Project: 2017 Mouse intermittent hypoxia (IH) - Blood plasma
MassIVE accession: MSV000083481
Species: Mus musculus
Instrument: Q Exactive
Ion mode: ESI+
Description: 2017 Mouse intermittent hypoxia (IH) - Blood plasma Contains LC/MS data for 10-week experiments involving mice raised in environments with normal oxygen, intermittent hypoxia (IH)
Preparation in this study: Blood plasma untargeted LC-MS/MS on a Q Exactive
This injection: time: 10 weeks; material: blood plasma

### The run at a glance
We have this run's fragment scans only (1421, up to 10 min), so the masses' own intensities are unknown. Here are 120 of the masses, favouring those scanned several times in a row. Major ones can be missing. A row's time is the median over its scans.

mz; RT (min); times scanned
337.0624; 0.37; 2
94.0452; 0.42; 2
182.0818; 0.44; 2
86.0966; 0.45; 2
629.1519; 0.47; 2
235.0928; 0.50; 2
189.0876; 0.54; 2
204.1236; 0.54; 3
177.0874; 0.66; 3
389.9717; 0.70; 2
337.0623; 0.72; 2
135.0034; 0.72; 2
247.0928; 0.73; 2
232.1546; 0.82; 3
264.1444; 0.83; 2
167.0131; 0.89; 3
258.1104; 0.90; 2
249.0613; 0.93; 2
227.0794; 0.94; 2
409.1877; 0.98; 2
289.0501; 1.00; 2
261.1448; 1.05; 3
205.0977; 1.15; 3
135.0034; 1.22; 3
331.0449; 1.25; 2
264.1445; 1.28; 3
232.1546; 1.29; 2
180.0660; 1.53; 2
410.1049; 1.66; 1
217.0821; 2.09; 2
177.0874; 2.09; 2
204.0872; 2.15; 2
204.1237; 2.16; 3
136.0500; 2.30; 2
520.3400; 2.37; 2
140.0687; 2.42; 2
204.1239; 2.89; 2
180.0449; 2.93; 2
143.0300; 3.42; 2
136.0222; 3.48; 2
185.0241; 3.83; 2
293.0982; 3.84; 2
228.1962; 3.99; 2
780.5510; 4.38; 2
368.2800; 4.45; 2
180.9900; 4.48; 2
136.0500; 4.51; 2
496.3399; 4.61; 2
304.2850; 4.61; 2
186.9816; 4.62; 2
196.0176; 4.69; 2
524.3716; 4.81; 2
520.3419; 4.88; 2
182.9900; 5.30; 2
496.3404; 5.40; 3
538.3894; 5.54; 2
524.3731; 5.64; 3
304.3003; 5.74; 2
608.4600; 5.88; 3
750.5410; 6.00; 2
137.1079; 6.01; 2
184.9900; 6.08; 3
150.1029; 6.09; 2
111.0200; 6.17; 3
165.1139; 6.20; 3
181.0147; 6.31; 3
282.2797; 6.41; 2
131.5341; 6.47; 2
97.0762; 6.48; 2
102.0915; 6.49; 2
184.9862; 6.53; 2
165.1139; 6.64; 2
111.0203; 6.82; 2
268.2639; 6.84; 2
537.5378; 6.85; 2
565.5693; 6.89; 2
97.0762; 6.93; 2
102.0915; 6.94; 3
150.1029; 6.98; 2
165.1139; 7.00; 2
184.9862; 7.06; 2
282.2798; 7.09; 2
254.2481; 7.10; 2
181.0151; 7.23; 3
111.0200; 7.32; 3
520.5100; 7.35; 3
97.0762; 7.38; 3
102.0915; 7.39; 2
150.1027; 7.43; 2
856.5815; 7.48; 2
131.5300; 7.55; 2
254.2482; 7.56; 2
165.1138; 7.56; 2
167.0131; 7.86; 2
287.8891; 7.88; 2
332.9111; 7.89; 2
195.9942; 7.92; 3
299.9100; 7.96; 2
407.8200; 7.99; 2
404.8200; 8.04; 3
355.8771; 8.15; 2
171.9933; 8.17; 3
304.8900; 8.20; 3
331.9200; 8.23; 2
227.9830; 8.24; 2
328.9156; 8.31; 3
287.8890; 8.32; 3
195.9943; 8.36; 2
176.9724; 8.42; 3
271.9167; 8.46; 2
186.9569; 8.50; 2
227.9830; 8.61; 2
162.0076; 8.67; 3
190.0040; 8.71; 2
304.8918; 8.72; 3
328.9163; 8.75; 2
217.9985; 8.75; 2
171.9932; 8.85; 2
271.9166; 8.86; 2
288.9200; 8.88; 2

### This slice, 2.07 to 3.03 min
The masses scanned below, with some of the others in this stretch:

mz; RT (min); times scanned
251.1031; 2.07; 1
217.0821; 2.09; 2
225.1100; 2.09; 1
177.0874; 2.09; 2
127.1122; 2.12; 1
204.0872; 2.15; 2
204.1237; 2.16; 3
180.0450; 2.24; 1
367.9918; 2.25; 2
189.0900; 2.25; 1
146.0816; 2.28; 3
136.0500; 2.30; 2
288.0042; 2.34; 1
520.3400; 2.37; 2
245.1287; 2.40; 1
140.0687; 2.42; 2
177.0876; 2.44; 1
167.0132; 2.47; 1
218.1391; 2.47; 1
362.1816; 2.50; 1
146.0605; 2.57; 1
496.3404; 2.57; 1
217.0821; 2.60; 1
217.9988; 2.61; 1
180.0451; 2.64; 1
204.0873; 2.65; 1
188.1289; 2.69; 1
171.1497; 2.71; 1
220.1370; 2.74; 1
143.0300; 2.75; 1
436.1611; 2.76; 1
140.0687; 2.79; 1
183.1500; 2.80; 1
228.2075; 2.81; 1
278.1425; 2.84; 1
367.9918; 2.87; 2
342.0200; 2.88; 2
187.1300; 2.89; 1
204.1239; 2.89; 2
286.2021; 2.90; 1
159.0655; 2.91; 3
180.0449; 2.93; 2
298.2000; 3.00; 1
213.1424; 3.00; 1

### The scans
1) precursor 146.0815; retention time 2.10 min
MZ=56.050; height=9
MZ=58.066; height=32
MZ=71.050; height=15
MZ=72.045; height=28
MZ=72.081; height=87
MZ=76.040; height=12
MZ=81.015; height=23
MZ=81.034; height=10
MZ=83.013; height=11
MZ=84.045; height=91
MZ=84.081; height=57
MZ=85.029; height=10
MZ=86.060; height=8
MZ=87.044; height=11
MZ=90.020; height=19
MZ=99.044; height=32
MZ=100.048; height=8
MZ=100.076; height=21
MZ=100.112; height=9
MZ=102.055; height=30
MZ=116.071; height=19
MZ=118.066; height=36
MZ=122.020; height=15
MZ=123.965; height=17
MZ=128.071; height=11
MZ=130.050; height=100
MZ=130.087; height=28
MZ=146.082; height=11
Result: Ion C6H12NO3+, likely [M+H]+ of C6H11NO3; structure open. Confidence 0.89.
Annotated peaks: 146.082: precursor; 130.050: C5H8NO3+; 128.071: C6H10NO2+; 116.071: C5H10NO2+; 102.055: C4H8NO2+; 100.076: C5H10NO+; 99.044: C5H7O2+; 90.020: C2H4NO3+; 87.044: C4H7O2+; 86.060: C4H8NO+; 85.029: C4H5O2+; 84.081: C5H10N+; 84.045: C4H6NO+; 83.013: C4H3O2+; 81.034: C5H5O+; 76.040: C2H6NO2+; 72.081: C4H10N+; 72.045: C3H6NO+; 71.050: C4H7O+; 58.066: C3H8N+; 56.050: C3H6N+

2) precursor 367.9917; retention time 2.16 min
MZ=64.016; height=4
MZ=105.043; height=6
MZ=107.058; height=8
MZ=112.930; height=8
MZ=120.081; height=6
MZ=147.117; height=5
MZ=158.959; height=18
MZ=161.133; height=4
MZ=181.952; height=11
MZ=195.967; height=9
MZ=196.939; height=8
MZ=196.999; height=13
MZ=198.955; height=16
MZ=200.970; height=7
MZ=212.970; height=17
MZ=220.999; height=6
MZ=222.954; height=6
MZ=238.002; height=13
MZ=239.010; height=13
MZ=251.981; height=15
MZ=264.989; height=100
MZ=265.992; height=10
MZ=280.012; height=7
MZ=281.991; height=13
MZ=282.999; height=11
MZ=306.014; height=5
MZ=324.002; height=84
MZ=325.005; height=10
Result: Reads as iron adduct ion (FeC9H14NO11+). This scan alone may not settle the call. Confidence 0.77.

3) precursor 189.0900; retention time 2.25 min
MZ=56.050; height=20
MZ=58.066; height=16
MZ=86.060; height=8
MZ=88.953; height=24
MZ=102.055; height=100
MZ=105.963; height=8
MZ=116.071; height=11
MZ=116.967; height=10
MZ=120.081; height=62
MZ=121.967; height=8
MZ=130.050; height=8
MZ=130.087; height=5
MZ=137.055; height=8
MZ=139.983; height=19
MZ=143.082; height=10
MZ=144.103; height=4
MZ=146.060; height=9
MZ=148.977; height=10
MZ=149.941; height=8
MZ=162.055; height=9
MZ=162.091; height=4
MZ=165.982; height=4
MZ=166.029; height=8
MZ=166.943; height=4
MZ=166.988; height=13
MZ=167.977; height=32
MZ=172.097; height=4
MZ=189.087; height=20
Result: Fragments with one fitting formula: 120.081 C8H10N+, 58.066 C3H8N+, 56.050 C3H6N+. Possible markers: 120.081 (phenylalanine immonium). No formula scored well. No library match.

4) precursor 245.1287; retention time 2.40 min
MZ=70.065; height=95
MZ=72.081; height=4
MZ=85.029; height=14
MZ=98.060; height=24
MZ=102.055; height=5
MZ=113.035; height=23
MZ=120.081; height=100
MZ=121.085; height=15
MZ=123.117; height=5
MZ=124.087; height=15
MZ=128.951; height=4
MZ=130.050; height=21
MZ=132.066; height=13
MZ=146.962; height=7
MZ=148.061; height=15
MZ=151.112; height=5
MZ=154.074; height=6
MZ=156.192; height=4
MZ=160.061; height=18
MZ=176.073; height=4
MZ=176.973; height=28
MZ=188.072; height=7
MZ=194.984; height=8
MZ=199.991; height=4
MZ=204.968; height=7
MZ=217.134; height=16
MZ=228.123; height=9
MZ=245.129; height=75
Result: Ion formula C14H17N2O2+; adduct and structure open. Confidence 1.00.
Annotated peaks: 245.129: precursor; 217.134: C13H17N2O+; 188.072: C11H10NO2+; 151.112: C10H15O+; 120.081: C8H10N+; 113.035: C4H5N2O2+; 102.055: C4H8NO2+; 98.060: C5H8NO+; 85.029: C4H5O2+; 70.065: C4H8N+
Chance of each structure: cyclo(L-Phe-D-Pro), O=C1NC(Cc2ccccc2)C(=O)N2CCCC12 as [M+H]+, p=0.28; Prolylyphenylalanine, O=C(O)C(Cc1ccccc1)NC(=O)C1CCCN1 as [M+H-H2O]+, p=0.07; none of these, p=0.65

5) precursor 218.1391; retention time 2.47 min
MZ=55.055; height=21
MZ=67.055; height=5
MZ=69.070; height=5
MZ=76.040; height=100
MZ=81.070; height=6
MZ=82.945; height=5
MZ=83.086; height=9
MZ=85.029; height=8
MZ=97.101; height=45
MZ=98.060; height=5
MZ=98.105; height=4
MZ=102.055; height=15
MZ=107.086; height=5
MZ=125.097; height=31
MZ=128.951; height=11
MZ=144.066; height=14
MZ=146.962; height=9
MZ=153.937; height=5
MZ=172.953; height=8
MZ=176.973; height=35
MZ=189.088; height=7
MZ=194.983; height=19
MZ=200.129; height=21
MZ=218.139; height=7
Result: Ion formula C10H20NO4+; adduct and structure open. Confidence 1.00. Likely class: Carboxylic acids and derivatives.
Annotated peaks: 218.139: precursor; 200.129: C10H18NO3+; 144.066: C6H10NO3+; 125.097: C8H13O+; 107.086: C8H11+; 102.055: C4H8NO2+; 98.060: C5H8NO+; 97.101: C7H13+; 85.029: C4H5O2+; 83.086: C6H11+; 81.070: C6H9+; 76.040: C2H6NO2+; 69.070: C5H9+; 67.055: C5H7+; 55.055: C4H7+

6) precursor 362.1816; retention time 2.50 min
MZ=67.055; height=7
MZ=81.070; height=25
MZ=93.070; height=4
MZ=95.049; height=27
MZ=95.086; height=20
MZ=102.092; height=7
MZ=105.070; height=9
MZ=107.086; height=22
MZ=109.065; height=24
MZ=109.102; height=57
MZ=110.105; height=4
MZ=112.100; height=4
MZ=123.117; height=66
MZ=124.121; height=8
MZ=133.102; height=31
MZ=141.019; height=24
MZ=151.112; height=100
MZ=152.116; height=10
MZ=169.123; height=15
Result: Ion C16H28NO8+, likely [M+NH4]+ of C16H24O8; structure open. Confidence 0.97.
Annotated peaks: 169.123: C10H17O2+; 151.112: C10H15O+; 141.019: C6H5O4+; 133.102: C10H13+; 123.117: C9H15+; 109.102: C8H13+; 109.065: C7H9O+; 107.086: C8H11+; 105.070: C8H9+; 95.086: C7H11+; 95.049: C6H7O+; 81.070: C6H9+; 67.055: C5H7+

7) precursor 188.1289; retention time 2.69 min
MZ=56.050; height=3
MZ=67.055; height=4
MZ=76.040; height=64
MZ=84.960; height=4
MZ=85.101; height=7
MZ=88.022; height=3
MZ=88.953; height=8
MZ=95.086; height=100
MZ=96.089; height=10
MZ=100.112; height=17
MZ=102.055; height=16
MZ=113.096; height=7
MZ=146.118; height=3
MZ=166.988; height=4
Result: Ion C9H18NO3+, likely [M+H]+ of C9H17NO3; structure open. Confidence 0.94. Likely class: Carboxylic acids and derivatives.
Annotated peaks: 113.096: C7H13O+; 102.055: C4H8NO2+; 100.112: C6H14N+; 95.086: C7H11+; 85.101: C6H13+; 76.040: C2H6NO2+; 67.055: C5H7+

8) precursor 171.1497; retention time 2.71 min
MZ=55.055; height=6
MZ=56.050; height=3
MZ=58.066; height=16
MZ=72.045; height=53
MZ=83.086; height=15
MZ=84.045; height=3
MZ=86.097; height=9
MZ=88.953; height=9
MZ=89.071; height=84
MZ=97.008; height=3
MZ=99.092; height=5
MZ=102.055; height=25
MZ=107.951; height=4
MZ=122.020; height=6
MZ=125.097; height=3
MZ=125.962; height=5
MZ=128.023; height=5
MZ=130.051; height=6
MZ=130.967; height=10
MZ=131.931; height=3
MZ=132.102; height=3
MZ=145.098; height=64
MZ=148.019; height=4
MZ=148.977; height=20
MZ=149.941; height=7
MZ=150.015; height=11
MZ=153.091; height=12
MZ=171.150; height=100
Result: Ion C9H19N2O+, likely [M+H]+ of C9H18N2O; structure open. Confidence 0.94.
Annotated peaks: 171.150: precursor; 99.092: C5H11N2+; 89.071: C3H9N2O+; 86.097: C5H12N+; 84.045: C4H6NO+; 83.086: C6H11+; 72.045: C3H6NO+; 58.066: C3H8N+; 55.055: C4H7+
Chance of each structure for C9H18N2O [M+H]+: 3-Cyclohexyl-1,1-dimethylurea, CN(C)C(=O)NC1CCCCC1, p=0.10; none of these, p=0.90

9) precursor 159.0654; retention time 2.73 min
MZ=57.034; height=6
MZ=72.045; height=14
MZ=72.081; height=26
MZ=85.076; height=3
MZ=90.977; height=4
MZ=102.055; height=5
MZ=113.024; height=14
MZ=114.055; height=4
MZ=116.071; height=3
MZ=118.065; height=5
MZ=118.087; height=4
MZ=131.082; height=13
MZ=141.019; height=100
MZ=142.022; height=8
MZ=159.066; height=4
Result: Ion formula C7H11O4+; adduct and structure open. Possibly formed in the source. Much of the strong signal is not assigned to this ion.

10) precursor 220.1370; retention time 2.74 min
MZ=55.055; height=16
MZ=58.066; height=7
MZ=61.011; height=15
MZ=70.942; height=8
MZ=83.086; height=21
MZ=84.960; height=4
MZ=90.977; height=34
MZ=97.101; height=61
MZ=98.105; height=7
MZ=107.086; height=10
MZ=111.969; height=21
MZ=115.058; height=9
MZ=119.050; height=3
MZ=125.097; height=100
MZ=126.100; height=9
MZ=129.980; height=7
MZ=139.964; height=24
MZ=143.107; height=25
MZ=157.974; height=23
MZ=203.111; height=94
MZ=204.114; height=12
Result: Ion formula C10H22NO2S+; adduct and structure open. Confidence 0.96.
Annotated peaks: 203.111: C10H19O2S+; 143.107: C8H15O2+; 125.097: C8H13O+; 115.058: C6H11S+; 107.086: C8H11+; 97.101: C7H13+; 83.086: C6H11+; 61.011: C2H5S+; 58.066: C3H8N+; 55.055: C4H7+

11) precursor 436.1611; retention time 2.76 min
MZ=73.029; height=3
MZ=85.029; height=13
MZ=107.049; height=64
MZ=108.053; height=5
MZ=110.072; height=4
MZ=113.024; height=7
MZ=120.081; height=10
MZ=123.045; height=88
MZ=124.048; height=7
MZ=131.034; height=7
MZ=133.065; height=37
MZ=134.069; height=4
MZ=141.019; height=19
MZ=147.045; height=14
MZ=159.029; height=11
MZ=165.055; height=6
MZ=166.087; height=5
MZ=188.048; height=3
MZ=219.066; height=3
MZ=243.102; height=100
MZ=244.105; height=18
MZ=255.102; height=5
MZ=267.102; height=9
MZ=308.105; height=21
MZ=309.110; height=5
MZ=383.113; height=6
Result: Ion C21H26NO9+, likely [M+NH4]+ of C21H22O9; structure open. Confidence 0.98.
Annotated peaks: 383.113: C21H19O7+; 308.105: C19H16O4+•; 267.102: C17H15O3+; 255.102: C16H15O3+; 243.102: C15H15O3+; 166.087: C9H12NO2+; 165.055: C9H9O3+; 159.029: C6H7O5+; 147.045: C9H7O2+; 141.019: C6H5O4+; 133.065: C9H9O+; 131.034: C5H7O4+; 123.045: C7H7O2+; 113.024: C5H5O3+; 107.049: C7H7O+; 85.029: C4H5O2+
Chance of each structure for C21H22O9 [M+NH4]+: Equol 7-O-glucuronide, O=C(O)C1OC(Oc2ccc3c(c2)OCC(c2ccc(O)cc2)C3)C(O)C(O)C1O, p=0.27; Equol 4'-O-glucuronide, O=C(O)C1OC(Oc2ccc(C3COc4cc(O)ccc4C3)cc2)C(O)C(O)C1O, p=0.09; none of these, p=0.64

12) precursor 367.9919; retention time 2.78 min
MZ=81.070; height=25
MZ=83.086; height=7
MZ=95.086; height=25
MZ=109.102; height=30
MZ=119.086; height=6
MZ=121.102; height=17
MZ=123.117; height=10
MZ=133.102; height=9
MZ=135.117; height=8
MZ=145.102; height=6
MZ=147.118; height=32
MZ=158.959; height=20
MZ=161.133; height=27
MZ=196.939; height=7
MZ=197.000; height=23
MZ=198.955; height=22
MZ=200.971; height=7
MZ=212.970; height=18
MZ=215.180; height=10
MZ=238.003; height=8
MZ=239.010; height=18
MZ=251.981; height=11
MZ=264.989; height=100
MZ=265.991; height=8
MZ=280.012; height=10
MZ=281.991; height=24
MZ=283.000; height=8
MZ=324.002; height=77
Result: Reads as iron adduct ion (FeC9H14NO11+). This scan alone may not settle the call. Confidence 0.78.

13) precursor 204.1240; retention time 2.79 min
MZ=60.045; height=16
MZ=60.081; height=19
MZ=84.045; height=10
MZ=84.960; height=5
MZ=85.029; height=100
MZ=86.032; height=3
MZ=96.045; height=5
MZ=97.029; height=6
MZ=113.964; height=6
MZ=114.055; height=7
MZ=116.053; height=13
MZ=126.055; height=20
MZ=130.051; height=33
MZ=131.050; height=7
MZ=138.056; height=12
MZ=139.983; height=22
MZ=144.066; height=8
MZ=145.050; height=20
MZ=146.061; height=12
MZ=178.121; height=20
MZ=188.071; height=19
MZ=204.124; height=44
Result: Ion formula C9H18NO4+; adduct and structure open. Confidence 0.99.
Annotated peaks: 204.124: precursor; 145.050: C6H9O4+; 144.066: C6H10NO3+; 138.056: C7H8NO2+; 130.051: C5H8NO3+; 126.055: C6H8NO2+; 114.055: C5H8NO2+; 97.029: C5H5O2+; 96.045: C5H6NO+; 85.029: C4H5O2+; 84.045: C4H6NO+; 60.081: C3H10N+; 60.045: C2H6NO+

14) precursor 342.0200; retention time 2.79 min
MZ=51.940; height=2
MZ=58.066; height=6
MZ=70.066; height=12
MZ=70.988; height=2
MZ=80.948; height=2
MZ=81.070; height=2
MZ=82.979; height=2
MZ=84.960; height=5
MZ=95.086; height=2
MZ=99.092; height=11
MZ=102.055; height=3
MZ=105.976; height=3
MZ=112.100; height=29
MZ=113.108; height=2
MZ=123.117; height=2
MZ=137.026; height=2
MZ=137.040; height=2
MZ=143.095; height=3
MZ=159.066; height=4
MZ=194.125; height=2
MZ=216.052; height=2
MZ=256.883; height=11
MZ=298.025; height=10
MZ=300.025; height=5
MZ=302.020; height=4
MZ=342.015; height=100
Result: Fragments with one fitting formula: 123.117 C9H15+, 113.108 C6H13N2+, 102.055 C4H8NO2+, 99.092 C5H11N2+, 95.086 C7H11+, 81.070 C6H9+, 70.066 C4H8N+, 58.066 C3H8N+. Possible markers: 70.066 (proline immonium). No formula scored well. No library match.

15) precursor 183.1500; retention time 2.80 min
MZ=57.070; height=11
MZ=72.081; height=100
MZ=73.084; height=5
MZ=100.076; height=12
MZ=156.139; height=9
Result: Ion formula C10H19N2O+; adduct and structure open. Confidence 1.00.
Annotated peaks: 156.139: C9H18NO+; 100.076: C5H10NO+; 72.081: C4H10N+; 57.070: C4H9+

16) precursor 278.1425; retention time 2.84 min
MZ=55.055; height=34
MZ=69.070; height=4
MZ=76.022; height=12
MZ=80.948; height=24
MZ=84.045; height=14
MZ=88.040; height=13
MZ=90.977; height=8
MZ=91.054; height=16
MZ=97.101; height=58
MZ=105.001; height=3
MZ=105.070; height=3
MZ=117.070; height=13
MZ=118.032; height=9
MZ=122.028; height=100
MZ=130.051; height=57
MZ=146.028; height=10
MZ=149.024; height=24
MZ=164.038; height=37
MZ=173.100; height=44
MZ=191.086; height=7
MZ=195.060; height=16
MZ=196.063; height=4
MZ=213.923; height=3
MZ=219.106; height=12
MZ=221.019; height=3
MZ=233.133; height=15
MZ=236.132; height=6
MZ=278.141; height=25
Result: Ion C12H24NO4S+, likely [M+H]+ of C12H23NO4S; structure open. Confidence 0.95.
Annotated peaks: 278.141: precursor; 236.132: C10H22NO3S+; 219.106: C10H19O3S+; 173.100: C9H17OS+; 164.038: C5H10NO3S+; 146.028: C5H8NO2S+; 130.051: C5H8NO3+; 122.028: C3H8NO2S+; 118.032: C4H8NOS+; 117.070: C9H9+; 97.101: C7H13+; 91.054: C7H7+; 88.040: C3H6NO2+; 84.045: C4H6NO+; 76.022: C2H6NS+; 55.055: C4H7+

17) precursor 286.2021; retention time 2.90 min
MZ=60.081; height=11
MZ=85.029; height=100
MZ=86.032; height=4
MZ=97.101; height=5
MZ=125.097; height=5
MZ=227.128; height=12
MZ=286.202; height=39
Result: Ion formula C15H28NO4+; adduct and structure open. Confidence 1.00.
Annotated peaks: 286.202: precursor; 227.128: C12H19O4+; 125.097: C8H13O+; 97.101: C7H13+; 85.029: C4H5O2+; 60.081: C3H10N+

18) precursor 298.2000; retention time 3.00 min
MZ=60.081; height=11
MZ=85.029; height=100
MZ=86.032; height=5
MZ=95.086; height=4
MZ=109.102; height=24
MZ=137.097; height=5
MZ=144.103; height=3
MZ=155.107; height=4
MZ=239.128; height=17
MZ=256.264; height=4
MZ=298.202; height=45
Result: Ion formula C16H28NO4+; adduct and structure open. Confidence 1.00. Likely class: Fatty Acyls.
Annotated peaks: 298.202: precursor; 239.128: C13H19O4+; 137.097: C9H13O+; 109.102: C8H13+; 85.029: C4H5O2+; 60.081: C3H10N+

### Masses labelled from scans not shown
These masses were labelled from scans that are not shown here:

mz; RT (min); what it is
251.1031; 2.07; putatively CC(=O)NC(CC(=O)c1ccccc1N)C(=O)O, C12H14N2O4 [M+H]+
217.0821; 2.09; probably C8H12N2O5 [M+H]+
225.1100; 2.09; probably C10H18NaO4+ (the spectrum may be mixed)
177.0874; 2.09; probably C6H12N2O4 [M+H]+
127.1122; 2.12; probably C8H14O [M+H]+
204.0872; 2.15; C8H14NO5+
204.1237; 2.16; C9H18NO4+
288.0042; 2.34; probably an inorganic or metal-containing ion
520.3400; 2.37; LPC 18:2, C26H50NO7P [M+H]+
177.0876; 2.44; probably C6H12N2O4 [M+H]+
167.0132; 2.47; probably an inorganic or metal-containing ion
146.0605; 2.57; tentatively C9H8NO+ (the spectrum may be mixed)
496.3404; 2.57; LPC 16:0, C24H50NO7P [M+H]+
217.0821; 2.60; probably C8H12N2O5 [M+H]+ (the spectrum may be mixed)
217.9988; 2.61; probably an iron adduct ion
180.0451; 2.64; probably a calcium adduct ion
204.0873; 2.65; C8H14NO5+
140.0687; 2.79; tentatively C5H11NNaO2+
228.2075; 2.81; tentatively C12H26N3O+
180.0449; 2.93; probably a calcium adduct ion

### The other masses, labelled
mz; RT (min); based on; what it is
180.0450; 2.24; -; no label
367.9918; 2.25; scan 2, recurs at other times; probably an iron adduct ion (perhaps background, or a peak's tail)
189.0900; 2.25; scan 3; no label
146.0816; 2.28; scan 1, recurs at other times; probably C6H11NO3 [M+H]+ (perhaps background, or a peak's tail)
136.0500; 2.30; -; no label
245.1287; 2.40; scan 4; C14H17N2O2+
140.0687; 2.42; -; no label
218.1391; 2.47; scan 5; C10H20NO4+
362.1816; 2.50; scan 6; probably C16H24O8 [M+NH4]+
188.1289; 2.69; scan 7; probably C9H17NO3 [M+H]+
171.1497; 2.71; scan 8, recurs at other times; probably C9H18N2O [M+H]+ (perhaps background, or a peak's tail)
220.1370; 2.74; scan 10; C10H22NO2S+
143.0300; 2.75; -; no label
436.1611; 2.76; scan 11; probably C21H22O9 [M+NH4]+
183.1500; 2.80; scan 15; C10H19N2O+
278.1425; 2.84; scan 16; probably C12H23NO4S [M+H]+
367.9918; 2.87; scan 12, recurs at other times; probably an iron adduct ion (perhaps background, or a peak's tail)
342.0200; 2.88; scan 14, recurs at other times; no label (perhaps background, or a peak's tail)
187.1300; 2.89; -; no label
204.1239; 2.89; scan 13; C9H18NO4+
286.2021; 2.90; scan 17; C15H28NO4+
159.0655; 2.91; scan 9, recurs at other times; probably C7H11O4+ (the spectrum may be mixed) (perhaps background, or a peak's tail)
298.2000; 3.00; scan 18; C16H28NO4+
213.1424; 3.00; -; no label